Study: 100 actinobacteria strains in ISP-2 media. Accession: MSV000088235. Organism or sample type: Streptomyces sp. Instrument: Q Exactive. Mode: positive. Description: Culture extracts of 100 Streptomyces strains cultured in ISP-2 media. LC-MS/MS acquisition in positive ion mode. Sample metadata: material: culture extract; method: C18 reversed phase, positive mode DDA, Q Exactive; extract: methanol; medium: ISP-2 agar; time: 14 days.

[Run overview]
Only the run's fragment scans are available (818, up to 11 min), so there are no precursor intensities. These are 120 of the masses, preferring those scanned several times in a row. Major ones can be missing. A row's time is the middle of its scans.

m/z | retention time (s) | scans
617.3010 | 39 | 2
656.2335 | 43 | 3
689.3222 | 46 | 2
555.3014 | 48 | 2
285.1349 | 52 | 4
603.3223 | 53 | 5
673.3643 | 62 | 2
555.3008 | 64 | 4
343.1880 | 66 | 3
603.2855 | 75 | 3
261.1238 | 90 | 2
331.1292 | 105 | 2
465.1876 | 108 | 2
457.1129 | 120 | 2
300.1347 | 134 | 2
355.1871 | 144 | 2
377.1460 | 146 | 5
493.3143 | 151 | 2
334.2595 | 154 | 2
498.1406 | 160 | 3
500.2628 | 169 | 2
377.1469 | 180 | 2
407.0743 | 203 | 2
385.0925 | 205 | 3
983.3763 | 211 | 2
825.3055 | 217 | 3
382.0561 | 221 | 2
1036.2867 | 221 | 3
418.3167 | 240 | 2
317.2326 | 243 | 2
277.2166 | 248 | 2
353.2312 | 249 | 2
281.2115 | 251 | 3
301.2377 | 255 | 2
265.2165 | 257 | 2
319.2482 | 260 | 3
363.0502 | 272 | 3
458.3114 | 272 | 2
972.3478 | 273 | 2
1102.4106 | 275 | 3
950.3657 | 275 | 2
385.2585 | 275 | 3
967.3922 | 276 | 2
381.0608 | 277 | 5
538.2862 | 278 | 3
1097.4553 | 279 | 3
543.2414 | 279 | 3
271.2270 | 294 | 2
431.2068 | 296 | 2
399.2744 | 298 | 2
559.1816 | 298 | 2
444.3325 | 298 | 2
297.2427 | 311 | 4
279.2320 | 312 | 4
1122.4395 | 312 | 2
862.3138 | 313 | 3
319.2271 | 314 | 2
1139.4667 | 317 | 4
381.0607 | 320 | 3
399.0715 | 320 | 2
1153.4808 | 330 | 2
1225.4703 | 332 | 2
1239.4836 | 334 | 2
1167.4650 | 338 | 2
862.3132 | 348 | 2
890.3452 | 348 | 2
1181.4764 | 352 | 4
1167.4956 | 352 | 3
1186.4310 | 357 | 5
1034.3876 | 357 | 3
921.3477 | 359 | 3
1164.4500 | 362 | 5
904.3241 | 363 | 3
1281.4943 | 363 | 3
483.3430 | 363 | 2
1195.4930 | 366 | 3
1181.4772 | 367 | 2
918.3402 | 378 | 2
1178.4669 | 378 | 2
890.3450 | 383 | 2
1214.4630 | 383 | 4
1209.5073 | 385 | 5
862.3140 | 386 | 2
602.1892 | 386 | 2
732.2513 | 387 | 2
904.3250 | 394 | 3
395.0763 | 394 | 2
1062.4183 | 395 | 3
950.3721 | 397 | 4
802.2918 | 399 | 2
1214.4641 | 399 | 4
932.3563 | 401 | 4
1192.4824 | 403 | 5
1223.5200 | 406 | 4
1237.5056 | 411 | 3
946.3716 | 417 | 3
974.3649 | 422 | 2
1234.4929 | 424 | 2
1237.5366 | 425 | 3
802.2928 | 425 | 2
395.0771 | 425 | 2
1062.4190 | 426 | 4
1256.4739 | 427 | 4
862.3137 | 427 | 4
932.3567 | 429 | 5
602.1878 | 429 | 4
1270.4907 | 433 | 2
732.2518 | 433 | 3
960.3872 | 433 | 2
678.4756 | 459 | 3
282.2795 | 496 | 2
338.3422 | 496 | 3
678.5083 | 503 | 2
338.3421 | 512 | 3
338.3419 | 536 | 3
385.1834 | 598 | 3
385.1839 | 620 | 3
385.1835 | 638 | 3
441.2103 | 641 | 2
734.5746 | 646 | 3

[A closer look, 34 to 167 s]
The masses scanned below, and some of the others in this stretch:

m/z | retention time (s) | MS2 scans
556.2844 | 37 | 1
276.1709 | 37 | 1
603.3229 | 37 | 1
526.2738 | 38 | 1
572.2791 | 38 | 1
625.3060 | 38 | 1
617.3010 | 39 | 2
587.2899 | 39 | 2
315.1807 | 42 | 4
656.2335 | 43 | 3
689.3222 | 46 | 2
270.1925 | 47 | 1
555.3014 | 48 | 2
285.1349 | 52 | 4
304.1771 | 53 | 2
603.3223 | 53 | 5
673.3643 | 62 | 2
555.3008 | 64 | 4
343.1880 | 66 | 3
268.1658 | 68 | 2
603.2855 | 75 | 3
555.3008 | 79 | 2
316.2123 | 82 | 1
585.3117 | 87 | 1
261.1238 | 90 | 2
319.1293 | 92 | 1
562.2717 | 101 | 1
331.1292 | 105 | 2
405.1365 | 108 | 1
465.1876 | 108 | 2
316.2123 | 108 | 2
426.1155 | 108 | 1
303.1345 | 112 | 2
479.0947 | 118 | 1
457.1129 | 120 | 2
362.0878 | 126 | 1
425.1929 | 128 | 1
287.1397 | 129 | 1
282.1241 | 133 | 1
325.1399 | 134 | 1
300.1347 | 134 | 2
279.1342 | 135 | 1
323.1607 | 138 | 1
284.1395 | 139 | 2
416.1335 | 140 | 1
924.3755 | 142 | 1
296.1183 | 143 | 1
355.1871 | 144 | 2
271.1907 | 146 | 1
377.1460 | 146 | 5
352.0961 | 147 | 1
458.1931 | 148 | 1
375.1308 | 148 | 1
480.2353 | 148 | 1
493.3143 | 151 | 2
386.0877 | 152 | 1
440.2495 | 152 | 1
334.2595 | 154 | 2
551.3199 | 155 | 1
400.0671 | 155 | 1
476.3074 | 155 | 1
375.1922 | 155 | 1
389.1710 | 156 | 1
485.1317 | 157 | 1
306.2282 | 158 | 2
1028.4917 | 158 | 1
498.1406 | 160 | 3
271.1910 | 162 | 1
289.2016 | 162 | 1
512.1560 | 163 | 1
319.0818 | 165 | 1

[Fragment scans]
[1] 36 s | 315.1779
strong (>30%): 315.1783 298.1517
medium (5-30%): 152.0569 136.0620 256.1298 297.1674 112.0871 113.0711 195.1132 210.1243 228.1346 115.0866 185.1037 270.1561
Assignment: Best ion formula, uncertain: C12H23N6O4+. (p = 0.70).
Peaks:
- 315.1783 C12H23N6O4+ precursor
- 298.1517 C12H20N5O4+ (loss of NH3)
- 297.1674 C12H21N6O3+ (loss of H2O)
- 270.1561 C11H20N5O3+ (loss of CH3NO)
- 256.1298 C11H18N3O4+ (loss of CH5N3)
- 228.1346 C10H18N3O3+ (loss of C2H5N3O)
- 210.1243 C10H16N3O2+
- 195.1132 C10H15N2O2+
- 185.1037 C7H13N4O2+
- 152.0569 C5H6N5O+
- 136.0620 C5H6N5+
- 115.0866 C5H11N2O+
- 113.0711 C5H9N2O+
- 112.0871 C5H10N3+

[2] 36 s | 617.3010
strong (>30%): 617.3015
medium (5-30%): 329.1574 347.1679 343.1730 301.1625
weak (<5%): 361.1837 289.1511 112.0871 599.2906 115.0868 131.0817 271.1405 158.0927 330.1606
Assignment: Tentative formulas, best first: C31H45N4O7S+ 0.12. Low-mass fragments fit 131.0817 C5H11N2O2+, 115.0868 C5H11N2O+.

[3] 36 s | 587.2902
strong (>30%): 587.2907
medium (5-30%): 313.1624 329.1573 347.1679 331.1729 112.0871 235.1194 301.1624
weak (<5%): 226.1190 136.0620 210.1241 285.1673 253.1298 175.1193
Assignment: Level 4: C28H36F2N8O4 | [M+H]+.
Peaks:
- 587.2907 C28H37F2N8O4+ precursor
- 175.1193 C6H15N4O2+
- 112.0871 C5H10N3+

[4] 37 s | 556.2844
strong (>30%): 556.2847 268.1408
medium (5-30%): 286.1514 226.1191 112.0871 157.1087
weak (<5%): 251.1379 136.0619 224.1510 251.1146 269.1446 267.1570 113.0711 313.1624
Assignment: Tentative formulas, best first: C21H42N5O12+ 0.10. Low-mass fragments fit 113.0711 C5H9N2O+.

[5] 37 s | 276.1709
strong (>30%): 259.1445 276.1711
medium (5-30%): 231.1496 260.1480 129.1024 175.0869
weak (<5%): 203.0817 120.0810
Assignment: Ion C15H22N3O2+, likely [M+H]+ of C15H21N3O2; structure open. (p = 0.72). Likely class: Carboxylic acids and derivatives.
Candidates for C15H21N3O2 [M+H]+, with the chance of each:
- 3-(4-aminobutyl)-6-benzylpiperazine-2,5-dione, NCCCCC1NC(=O)C(Cc2ccccc2)NC1=O (30%)
- none of these (70%)
Peaks:
- 276.1711 C15H22N3O2+ precursor
- 259.1445 C15H19N2O2+ (loss of NH3)
- 231.1496 C14H19N2O+ (loss of CH3NO)
- 203.0817 C11H11N2O2+ (loss of C4H11N)
- 175.0869 C10H11N2O+
- 129.1024 C6H13N2O+
- 120.0810 C8H10N+

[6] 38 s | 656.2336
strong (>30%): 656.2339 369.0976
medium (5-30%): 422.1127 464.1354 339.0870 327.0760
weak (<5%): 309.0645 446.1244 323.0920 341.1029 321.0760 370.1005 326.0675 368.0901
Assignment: Tentative formulas, best first: C25H42N3O15S+ 0.16.

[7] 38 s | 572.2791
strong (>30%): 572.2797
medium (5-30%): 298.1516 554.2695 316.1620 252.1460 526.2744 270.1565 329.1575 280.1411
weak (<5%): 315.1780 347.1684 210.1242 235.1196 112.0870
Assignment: Neutral losses: H2O to 554.2695, CH2O2 to 526.2744.

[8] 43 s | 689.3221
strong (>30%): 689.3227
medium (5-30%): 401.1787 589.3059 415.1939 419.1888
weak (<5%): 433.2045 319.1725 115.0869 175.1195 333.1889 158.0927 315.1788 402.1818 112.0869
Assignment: Low-mass fragments fit 115.0869 C5H11N2O+, 112.0869 C5H10N3+.

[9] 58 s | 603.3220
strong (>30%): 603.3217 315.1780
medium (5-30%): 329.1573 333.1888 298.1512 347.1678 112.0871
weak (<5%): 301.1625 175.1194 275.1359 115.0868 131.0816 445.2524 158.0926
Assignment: Low-mass fragments fit 131.0816 C5H11N2O2+, 115.0868 C5H11N2O+.

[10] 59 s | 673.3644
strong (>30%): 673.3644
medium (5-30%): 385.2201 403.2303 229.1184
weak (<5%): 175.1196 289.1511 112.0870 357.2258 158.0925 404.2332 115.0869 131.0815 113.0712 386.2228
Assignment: Ion C27H49N10O10+, likely [M+H]+ of C27H48N10O10; structure open. (p = 0.79).
Candidates for C27H48N10O10 [M+H]+, with the chance of each:
- Salinichelin C, CCC(=O)NC(CCCN(O)C(C)=O)C(=O)NC(CCCN=C(N)N)C(=O)N(O)CCCC1NC(=O)C(CCCN(O)C=O)NC1=O (23%)
- CCCC(=O)NC(CCCN(O)C=O)C(=O)NC(CCCNC(=N)N)C(=O)N(O)CCCC1NC(=O)C(CCCN(O)C=O)NC1=O (in silico) (4%)
- none of these (73%)
Peaks:
- 673.3644 C27H49N10O10+ precursor
- 175.1196 C6H15N4O2+
- 158.0925 C6H12N3O2+
- 131.0815 C5H11N2O2+
- 115.0869 C5H11N2O+
- 113.0712 C5H9N2O+
- 112.0870 C5H10N3+

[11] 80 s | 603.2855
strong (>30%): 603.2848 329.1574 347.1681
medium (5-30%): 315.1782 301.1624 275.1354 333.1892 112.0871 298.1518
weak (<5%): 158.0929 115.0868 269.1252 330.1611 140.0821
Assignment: Tentative formulas, best first: C21H43N6O14+ 0.08. Low-mass fragments fit 115.0868 C5H11N2O+.

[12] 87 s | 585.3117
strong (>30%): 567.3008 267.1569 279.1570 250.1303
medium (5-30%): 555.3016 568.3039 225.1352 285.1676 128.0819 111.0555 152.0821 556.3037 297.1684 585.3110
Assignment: Neutral losses: H2O to 567.3008, CH2O to 555.3016. Low-mass fragments fit 111.0555 C5H7N2O+.

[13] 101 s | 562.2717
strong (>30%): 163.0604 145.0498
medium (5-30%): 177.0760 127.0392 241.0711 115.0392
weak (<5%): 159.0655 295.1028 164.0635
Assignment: Low-mass fragments fit 127.0392 C6H7O3+, 115.0392 C5H7O3+.

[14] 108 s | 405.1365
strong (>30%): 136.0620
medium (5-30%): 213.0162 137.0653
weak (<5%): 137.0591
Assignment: Ion C14H23N5O7P+, likely [M+H]+ of C14H22N5O7P; structure open. The selected precursor is its M+1 isotope peak. (p = 0.73)

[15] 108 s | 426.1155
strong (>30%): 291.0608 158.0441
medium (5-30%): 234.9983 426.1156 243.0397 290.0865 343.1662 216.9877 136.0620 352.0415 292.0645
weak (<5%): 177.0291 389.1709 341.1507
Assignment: Ion formula C14H22N5NaO7P+; adduct and structure open.

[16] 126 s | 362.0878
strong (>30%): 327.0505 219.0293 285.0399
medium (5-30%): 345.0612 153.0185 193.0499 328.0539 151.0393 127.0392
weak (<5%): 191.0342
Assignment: Best ion formula, uncertain: C17H16NO8+. (p = 0.81).
Peaks:
- 345.0612 C17H13O8+ (loss of NH3)
- 327.0505 C17H11O7+ (loss of H2O + NH3)
- 285.0399 C15H9O6+ (loss of C2H7NO2)
- 219.0293 C11H7O5+
- 193.0499 C10H9O4+
- 153.0185 C7H5O4+
- 151.0393 C8H7O3+
- 127.0392 C6H7O3+

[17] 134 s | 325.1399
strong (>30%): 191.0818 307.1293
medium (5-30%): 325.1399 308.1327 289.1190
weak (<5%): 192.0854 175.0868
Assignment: Likely Quinoxalinedione + 2Methyl +, Cc1cc2[nH]c(=O)c(=O)n(CC(O)C(O)C(O)CO)c2cc1C (C15H20N2O6, [M+H]+). (p = 0.82). Likely class: Diazanaphthalenes.
Candidates for C15H20N2O6 [M+H]+, with the chance of each:
- Quinoxalinedione + 2Methyl +, Cc1cc2[nH]c(=O)c(=O)n(CC(O)C(O)C(O)CO)c2cc1C (82%)
- none of these (18%)
Peaks:
- 325.1399 C15H21N2O6+ precursor
- 307.1293 C15H19N2O5+ (loss of H2O)
- 289.1190 C15H17N2O4+ (loss of 2 H2O)
- 191.0818 C10H11N2O2+ (piece *n1c(=O)c(=O)[nH]c2cc(C)c(C)cc21)
- 175.0868 C10H11N2O+

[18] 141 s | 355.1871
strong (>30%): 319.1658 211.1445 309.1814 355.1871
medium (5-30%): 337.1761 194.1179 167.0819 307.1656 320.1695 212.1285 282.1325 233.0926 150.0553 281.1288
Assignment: Ion C17H27N2O6+, likely [M+H]+ of C17H26N2O6; structure open. (p = 0.82).
Candidates for C17H26N2O6 [M+H]+, with the chance of each:
- CC(C)CC1C(=O)N2CCCC2C2(O)OC(C(=O)O)(C(C)C)C(=O)N12 (43%)
- CC(C)(CO)C(O)C(=O)NCCC(=O)NCCc1ccc(O)c(O)c1 (3%)
- none of these (54%)
Peaks:
- 355.1871 C17H27N2O6+ precursor
- 337.1761 C17H25N2O5+ (loss of H2O)
- 319.1658 C17H23N2O4+ (loss of 2 H2O)
- 309.1814 C16H25N2O4+ (loss of CH2O2)
- 307.1656 C16H23N2O4+ (loss of CH4O2)
- 282.1325 C14H20NO5+ (loss of C3H7NO)
- 212.1285 C11H18NO3+
- 211.1445 C11H19N2O2+
- 194.1179 C11H16NO2+
- 167.0819 C8H11N2O2+
- 150.0553 C8H8NO2+

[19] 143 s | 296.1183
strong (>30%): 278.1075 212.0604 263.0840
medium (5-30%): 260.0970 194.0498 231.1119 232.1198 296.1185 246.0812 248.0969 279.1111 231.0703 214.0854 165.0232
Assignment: Best ion formula, uncertain: C12H18N5O2S+. (p = 0.81).
Peaks:
- 296.1185 C12H18N5O2S+ precursor
- 278.1075 C12H16N5OS+ (loss of H2O)
- 263.0840 C11H13N5OS+•
- 260.0970 C12H14N5S+ (loss of 2 H2O)
- 248.0969 C11H14N5S+ (loss of CH4O2)
- 246.0812 C11H12N5S+
- 232.1198 C11H14N5O+ (loss of CH4OS)
- 231.1119 C11H13N5O+•
- 231.0703 C11H11N4S+
- 212.0604 C7H10N5OS+ (loss of C5H8O)
- 194.0498 C7H8N5S+
- 165.0232 C6H5N4S+

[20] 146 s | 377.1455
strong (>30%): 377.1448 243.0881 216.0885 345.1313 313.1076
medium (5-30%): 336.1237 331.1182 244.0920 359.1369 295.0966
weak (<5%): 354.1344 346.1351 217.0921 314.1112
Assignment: Tentatively Riboflavin, Cc1cc2nc3c(=O)[nH]c(=O)nc-3n(CC(O)C(O)C(O)CO)c2cc1C or a related isomer (C17H20N4O6, [M+H]+). (p = 0.66).
Candidates for C17H20N4O6 [M+H]+, with the chance of each:
- Riboflavin, Cc1cc2nc3c(=O)[nH]c(=O)nc-3n(CC(O)C(O)C(O)CO)c2cc1C (45%)
- Cc1cc2nc(-c3nnco3)c(=O)n(CC(O)C(O)C(O)CO)c2cc1C (9%)
- Cc1cccc2c1nc1c(=O)n(C)c(=O)nc-1n2CC(O)C(O)C(O)CO (7%)
- Cc1cc2nc3[nH]c(=O)n(CC(O)C(O)C(O)CO)c(=O)c3nc2cc1C (6%)
- Cc1cc(CC(O)C(O)C(O)CO)c2nc3[nH]c(=O)[nH]c(=O)c3nc2c1C (3%)
- none of these (30%)
Peaks:
- 377.1448 C17H21N4O6+ precursor
- 359.1369 C17H19N4O5+ (loss of H2O)
- 331.1182 C16H17N3O5+•
- 243.0881 C12H11N4O2+
- 216.0885 C12H12N2O2+•

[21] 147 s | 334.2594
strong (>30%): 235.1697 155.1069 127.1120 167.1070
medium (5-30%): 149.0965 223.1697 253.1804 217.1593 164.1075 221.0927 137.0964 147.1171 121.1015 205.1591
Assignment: Tentative formulas, best first: C17H36NO5+ 0.67. Under C17H36NO5+: fragments: 253.1804 C15H25O3+, 235.1697 C15H23O2+, 223.1697 C14H23O2+, 217.1593 C15H21O+, 205.1591 C14H21O+, 167.1070 C10H15O2+, 164.1075 C10H14NO+, 155.1069 C9H15O2+, 149.0965 C10H13O+, 147.1171 C11H15+, 137.0964 C9H13O+, 127.1120 C8H15O+, 121.1015 C9H13+.

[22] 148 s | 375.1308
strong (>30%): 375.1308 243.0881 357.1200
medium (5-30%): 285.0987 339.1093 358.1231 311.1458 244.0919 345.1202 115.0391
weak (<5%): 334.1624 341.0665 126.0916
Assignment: Best ion formula, uncertain: C17H19N4O6+. (p = 0.70).
Candidates for C17H18N4O6 [M+H]+, with the chance of each:
- Vitamin B2 aldehyde, Cc1cc2nc3c(=O)[nH]c(=O)nc-3n(CC(O)C(O)C(O)C=O)c2cc1C (33%)
- Cc1cc2nc3c(=O)[nH]c(=O)nc-3n(CC3OC(O)C(O)C3O)c2cc1C (13%)
- none of these (54%)
Peaks:
- 375.1308 C17H19N4O6+ precursor
- 357.1200 C17H17N4O5+ (loss of H2O)
- 345.1202 C16H17N4O5+ (loss of CH2O)
- 339.1093 C17H15N4O4+ (loss of 2 H2O)
- 285.0987 C14H13N4O3+ (loss of C3H6O3)
- 243.0881 C12H11N4O2+
- 115.0391 C5H7O3+

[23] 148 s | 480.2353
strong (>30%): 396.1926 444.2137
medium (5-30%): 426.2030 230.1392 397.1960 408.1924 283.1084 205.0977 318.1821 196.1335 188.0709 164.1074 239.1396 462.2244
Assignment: Tentative formulas, best first: C23H34N3O8+ 0.17. Neutral losses: 2 H2O to 444.2137, 3 H2O to 426.2030, C6H10O5 to 318.1821. Low-mass fragments fit 164.1074 C10H14NO+.

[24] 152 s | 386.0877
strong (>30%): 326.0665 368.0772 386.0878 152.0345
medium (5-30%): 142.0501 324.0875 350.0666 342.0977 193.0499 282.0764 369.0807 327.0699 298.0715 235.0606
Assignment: Best ion formula, uncertain: C19H16NO8+. (p = 0.63).
Peaks:
- 386.0878 C19H16NO8+ precursor
- 368.0772 C19H14NO7+ (loss of H2O)
- 350.0666 C19H12NO6+ (loss of 2 H2O)
- 342.0977 C18H16NO6+ (loss of CO2)
- 326.0665 C17H12NO6+ (loss of C2H4O2)
- 324.0875 C18H14NO5+ (loss of CH2O3)
- 298.0715 C16H12NO5+ (loss of C3H4O3)
- 282.0764 C16H12NO4+
- 235.0606 C12H11O5+
- 193.0499 C10H9O4+
- 152.0345 C7H6NO3+
- 142.0501 C6H8NO3+

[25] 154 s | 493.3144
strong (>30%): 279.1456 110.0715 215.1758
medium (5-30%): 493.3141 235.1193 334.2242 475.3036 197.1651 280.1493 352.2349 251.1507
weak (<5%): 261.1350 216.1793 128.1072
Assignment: Ion C24H41N6O5+, likely [M+H]+ of C24H40N6O5; structure open. (p = 0.97).
Peaks:
- 493.3141 C24H41N6O5+ precursor
- 475.3036 C24H39N6O4+ (loss of H2O)
- 352.2349 C17H30N5O3+
- 334.2242 C17H28N5O2+
- 279.1456 C13H19N4O3+
- 261.1350 C13H17N4O2+
- 251.1507 C12H19N4O2+
- 235.1193 C11H15N4O2+
- 215.1758 C11H23N2O2+
- 197.1651 C11H21N2O+
- 110.0715 C5H8N3+

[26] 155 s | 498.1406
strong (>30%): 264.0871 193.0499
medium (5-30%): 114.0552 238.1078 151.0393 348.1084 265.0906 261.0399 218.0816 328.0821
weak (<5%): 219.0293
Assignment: Tentative formulas, best first: C25H24NO10+ 0.40. Low-mass fragments fit 114.0552 C5H8NO2+.

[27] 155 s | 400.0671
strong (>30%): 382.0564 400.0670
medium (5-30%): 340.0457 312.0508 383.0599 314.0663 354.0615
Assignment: Tentative formulas, best first: C19H14NO9+ 0.83; C20H18NO4S2+ 0.16. Under C19H14NO9+: assigned product ions: 382.0564 C19H12NO8+, 354.0615 C18H12NO7+, 340.0457 C17H10NO7+, 314.0663 C16H12NO6+, 312.0508 C16H10NO6+. Neutral losses: H2O to 382.0564, C2H4O2 to 340.0457.

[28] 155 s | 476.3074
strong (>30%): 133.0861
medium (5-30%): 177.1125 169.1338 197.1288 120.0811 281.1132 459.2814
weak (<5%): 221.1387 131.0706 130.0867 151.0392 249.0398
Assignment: [M+NH4]+ of C20H42O11; probably decaethylene glycol, OCCOCCOCCOCCOCCOCCOCCOCCOCCOCCO or a near isomer. (p = 0.79).
Candidates for C20H42O11 [M+NH4]+, with the chance of each:
- decaethylene glycol, OCCOCCOCCOCCOCCOCCOCCOCCOCCOCCO (36%)
- none of these (64%)
Peaks:
- 459.2814 C20H43O11+ (loss of NH3)
- 177.1125 C8H17O4+
- 133.0861 C6H13O3+

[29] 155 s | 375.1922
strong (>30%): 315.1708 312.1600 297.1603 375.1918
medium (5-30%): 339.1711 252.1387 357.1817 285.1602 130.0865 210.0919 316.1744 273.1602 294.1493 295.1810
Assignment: Ion C20H27N2O5+, likely [M+H]+ of C20H26N2O5; structure open. (p = 0.85).
Peaks:
- 375.1918 C20H27N2O5+ precursor
- 357.1817 C20H25N2O4+ (loss of H2O)
- 339.1711 C20H23N2O3+ (loss of 2 H2O)
- 315.1708 C18H23N2O3+ (loss of C2H4O2)
- 312.1600 C19H22NO3+ (loss of CH5NO2)
- 297.1603 C18H21N2O2+ (loss of C2H6O3)
- 295.1810 C19H23N2O+ (loss of CH4O4)
- 294.1493 C19H20NO2+
- 285.1602 C17H21N2O2+ (loss of C3H6O3)
- 273.1602 C16H21N2O2+
- 252.1387 C17H18NO+
- 210.0919 C14H12NO+
- 130.0865 C6H12NO2+

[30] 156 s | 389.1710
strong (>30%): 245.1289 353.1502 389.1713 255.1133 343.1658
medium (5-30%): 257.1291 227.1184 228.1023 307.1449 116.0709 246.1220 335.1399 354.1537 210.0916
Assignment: Ion formula C20H25N2O6+; adduct and structure open. (p = 0.99).
Peaks:
- 389.1713 C20H25N2O6+ precursor
- 353.1502 C20H21N2O4+ (loss of 2 H2O)
- 343.1658 C19H23N2O4+ (loss of CH2O2)
- 335.1399 C20H19N2O3+ (loss of 3 H2O)
- 307.1449 C19H19N2O2+
- 257.1291 C15H17N2O2+
- 255.1133 C15H15N2O2+
- 245.1289 C14H17N2O2+
- 228.1023 C14H14NO2+
- 227.1184 C14H15N2O+
- 210.0916 C14H12NO+
- 116.0709 C5H10NO2+

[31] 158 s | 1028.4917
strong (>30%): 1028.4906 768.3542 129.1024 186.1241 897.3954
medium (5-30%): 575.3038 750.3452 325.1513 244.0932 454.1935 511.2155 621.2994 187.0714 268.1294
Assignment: Low-mass fragments fit 129.1024 C6H13N2O+.

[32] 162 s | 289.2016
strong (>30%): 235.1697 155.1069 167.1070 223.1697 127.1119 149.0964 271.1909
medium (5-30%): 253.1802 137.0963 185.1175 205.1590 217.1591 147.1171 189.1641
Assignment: Ion C15H29O5+, likely [M+H]+ of C15H28O5; structure open. (p = 0.94).
Peaks:
- 271.1909 C15H27O4+ (loss of H2O)
- 253.1802 C15H25O3+ (loss of 2 H2O)
- 235.1697 C15H23O2+ (loss of 3 H2O)
- 223.1697 C14H23O2+
- 217.1591 C15H21O+
- 205.1590 C14H21O+
- 189.1641 C14H21+
- 185.1175 C10H17O3+
- 155.1069 C9H15O2+
- 149.0964 C10H13O+
- 147.1171 C11H15+
- 137.0963 C9H13O+
- 127.1119 C8H15O+

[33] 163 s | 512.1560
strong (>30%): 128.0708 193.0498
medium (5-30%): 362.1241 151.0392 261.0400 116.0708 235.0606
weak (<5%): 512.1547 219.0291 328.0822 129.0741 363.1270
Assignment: Tentative formulas, best first: C26H26NO10+ 0.83. Under C26H26NO10+: fragment formulas: 362.1241 C18H20NO7+, 261.0400 C13H9O6+, 235.0606 C12H11O5+, 193.0498 C10H9O4+, 151.0392 C8H7O3+, 128.0708 C6H10NO2+, 116.0708 C5H10NO2+.

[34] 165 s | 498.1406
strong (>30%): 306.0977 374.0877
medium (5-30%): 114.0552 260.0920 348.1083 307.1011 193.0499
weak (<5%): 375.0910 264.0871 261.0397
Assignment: Tentative formulas, best first: C25H24NO10+ 0.54; C22H28NO10S+ 0.15. Under C25H24NO10+: assigned ions: 374.0877 C18H16NO8+, 348.1083 C17H18NO7+, 306.0977 C15H16NO6+, 260.0920 C14H14NO4+, 193.0499 C10H9O4+.

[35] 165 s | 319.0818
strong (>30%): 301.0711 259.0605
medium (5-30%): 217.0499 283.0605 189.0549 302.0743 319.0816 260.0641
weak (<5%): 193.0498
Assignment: Ion C16H15O7+, likely [M+H]+ of C16H14O7; structure open. (p = 0.97).
Peaks:
- 319.0816 C16H15O7+ precursor
- 301.0711 C16H13O6+ (loss of H2O)
- 283.0605 C16H11O5+ (loss of 2 H2O)
- 259.0605 C14H11O5+ (loss of C2H4O2)
- 217.0499 C12H9O4+
- 193.0498 C10H9O4+
- 189.0549 C11H9O3+

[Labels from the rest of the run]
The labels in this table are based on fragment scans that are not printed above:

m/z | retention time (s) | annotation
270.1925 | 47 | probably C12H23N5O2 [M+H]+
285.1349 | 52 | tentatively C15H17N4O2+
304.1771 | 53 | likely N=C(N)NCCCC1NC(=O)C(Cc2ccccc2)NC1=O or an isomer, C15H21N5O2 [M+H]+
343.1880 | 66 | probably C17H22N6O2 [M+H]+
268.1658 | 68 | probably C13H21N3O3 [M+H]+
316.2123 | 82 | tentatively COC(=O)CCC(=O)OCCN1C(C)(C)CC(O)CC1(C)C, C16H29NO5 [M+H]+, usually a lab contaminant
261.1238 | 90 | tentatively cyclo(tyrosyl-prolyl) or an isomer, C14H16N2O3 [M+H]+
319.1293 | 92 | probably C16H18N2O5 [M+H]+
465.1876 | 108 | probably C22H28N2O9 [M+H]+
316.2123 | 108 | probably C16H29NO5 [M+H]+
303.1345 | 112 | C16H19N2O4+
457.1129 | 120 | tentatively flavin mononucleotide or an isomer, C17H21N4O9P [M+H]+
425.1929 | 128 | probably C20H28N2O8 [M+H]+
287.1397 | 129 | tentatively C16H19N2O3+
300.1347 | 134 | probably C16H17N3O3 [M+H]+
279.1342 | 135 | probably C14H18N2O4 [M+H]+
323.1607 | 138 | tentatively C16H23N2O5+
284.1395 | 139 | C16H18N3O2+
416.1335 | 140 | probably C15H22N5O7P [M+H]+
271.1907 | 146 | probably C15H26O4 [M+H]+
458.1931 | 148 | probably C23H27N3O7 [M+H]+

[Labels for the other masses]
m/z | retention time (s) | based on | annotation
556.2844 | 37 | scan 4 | unknown
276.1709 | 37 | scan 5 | probably C15H21N3O2 [M+H]+
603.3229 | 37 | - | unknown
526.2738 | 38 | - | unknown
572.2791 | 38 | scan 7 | unknown
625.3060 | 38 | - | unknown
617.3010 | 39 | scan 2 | unknown
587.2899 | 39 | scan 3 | probably C28H36F2N8O4 [M+H]+
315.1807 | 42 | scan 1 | tentatively C12H23N6O4+
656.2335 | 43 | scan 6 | unknown
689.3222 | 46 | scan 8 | unknown
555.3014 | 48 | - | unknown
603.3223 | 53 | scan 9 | unknown
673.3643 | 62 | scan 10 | probably C27H48N10O10 [M+H]+
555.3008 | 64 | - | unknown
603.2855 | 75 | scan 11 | unknown
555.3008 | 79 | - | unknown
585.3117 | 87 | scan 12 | unknown
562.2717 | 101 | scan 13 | unknown
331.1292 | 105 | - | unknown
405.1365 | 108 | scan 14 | perhaps an isotope peak of C14H23N5O7P+
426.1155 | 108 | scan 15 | probably C14H22N5NaO7P+
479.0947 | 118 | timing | probably [M+Na]+ of the molecule that gives 457.1129 (tentatively flavin mononucleotide or an isomer)
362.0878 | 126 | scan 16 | tentatively C17H16NO8+
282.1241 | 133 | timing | probably [M+H-H2O]+ of the molecule that gives 300.1347 (C16H17N3O3)
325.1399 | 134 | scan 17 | likely Quinoxalinedione + 2Methyl +, C15H20N2O6 [M+H]+
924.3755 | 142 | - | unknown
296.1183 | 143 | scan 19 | tentatively C12H18N5O2S+
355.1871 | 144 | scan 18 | probably C17H26N2O6 [M+H]+
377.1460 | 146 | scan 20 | tentatively Riboflavin or an isomer, C17H20N4O6 [M+H]+
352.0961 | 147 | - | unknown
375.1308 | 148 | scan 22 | tentatively C17H19N4O6+
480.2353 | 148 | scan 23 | unknown
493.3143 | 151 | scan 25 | probably C24H40N6O5 [M+H]+
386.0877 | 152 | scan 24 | tentatively C19H16NO8+
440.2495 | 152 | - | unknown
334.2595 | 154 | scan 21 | unknown
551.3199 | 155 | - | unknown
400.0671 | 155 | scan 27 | unknown
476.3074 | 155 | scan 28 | likely decaethylene glycol or an isomer, C20H42O11 [M+NH4]+, usually a lab contaminant
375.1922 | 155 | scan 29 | probably C20H26N2O5 [M+H]+
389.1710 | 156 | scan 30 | C20H25N2O6+
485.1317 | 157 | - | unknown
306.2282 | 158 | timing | probably [M+NH4]+ of the molecule that gives 289.2016 (C15H28O5)
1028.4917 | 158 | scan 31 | unknown
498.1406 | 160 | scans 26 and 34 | unknown
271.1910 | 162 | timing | probably [M+H-H2O]+ of the molecule that gives 289.2016 (C15H28O5)
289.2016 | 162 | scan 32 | probably C15H28O5 [M+H]+
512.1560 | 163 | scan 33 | unknown
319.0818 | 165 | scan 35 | probably C16H14O7 [M+H]+

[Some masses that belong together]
- At 120 s, 2 masses probably come from one molecule, tentatively flavin mononucleotide or an isomer (C17H21N4O9P): 457.1129 [M+H]+ and 479.0947 [M+Na]+.
- At 134 s, 2 masses probably come from one molecule, C16H17N3O3: 300.1347 [M+H]+ and 282.1241 [M+H-H2O]+.
- At 162 s, 3 masses probably come from one molecule, C15H28O5: 289.2016 [M+H]+, 306.2282 [M+NH4]+ and 271.1910 [M+H-H2O]+.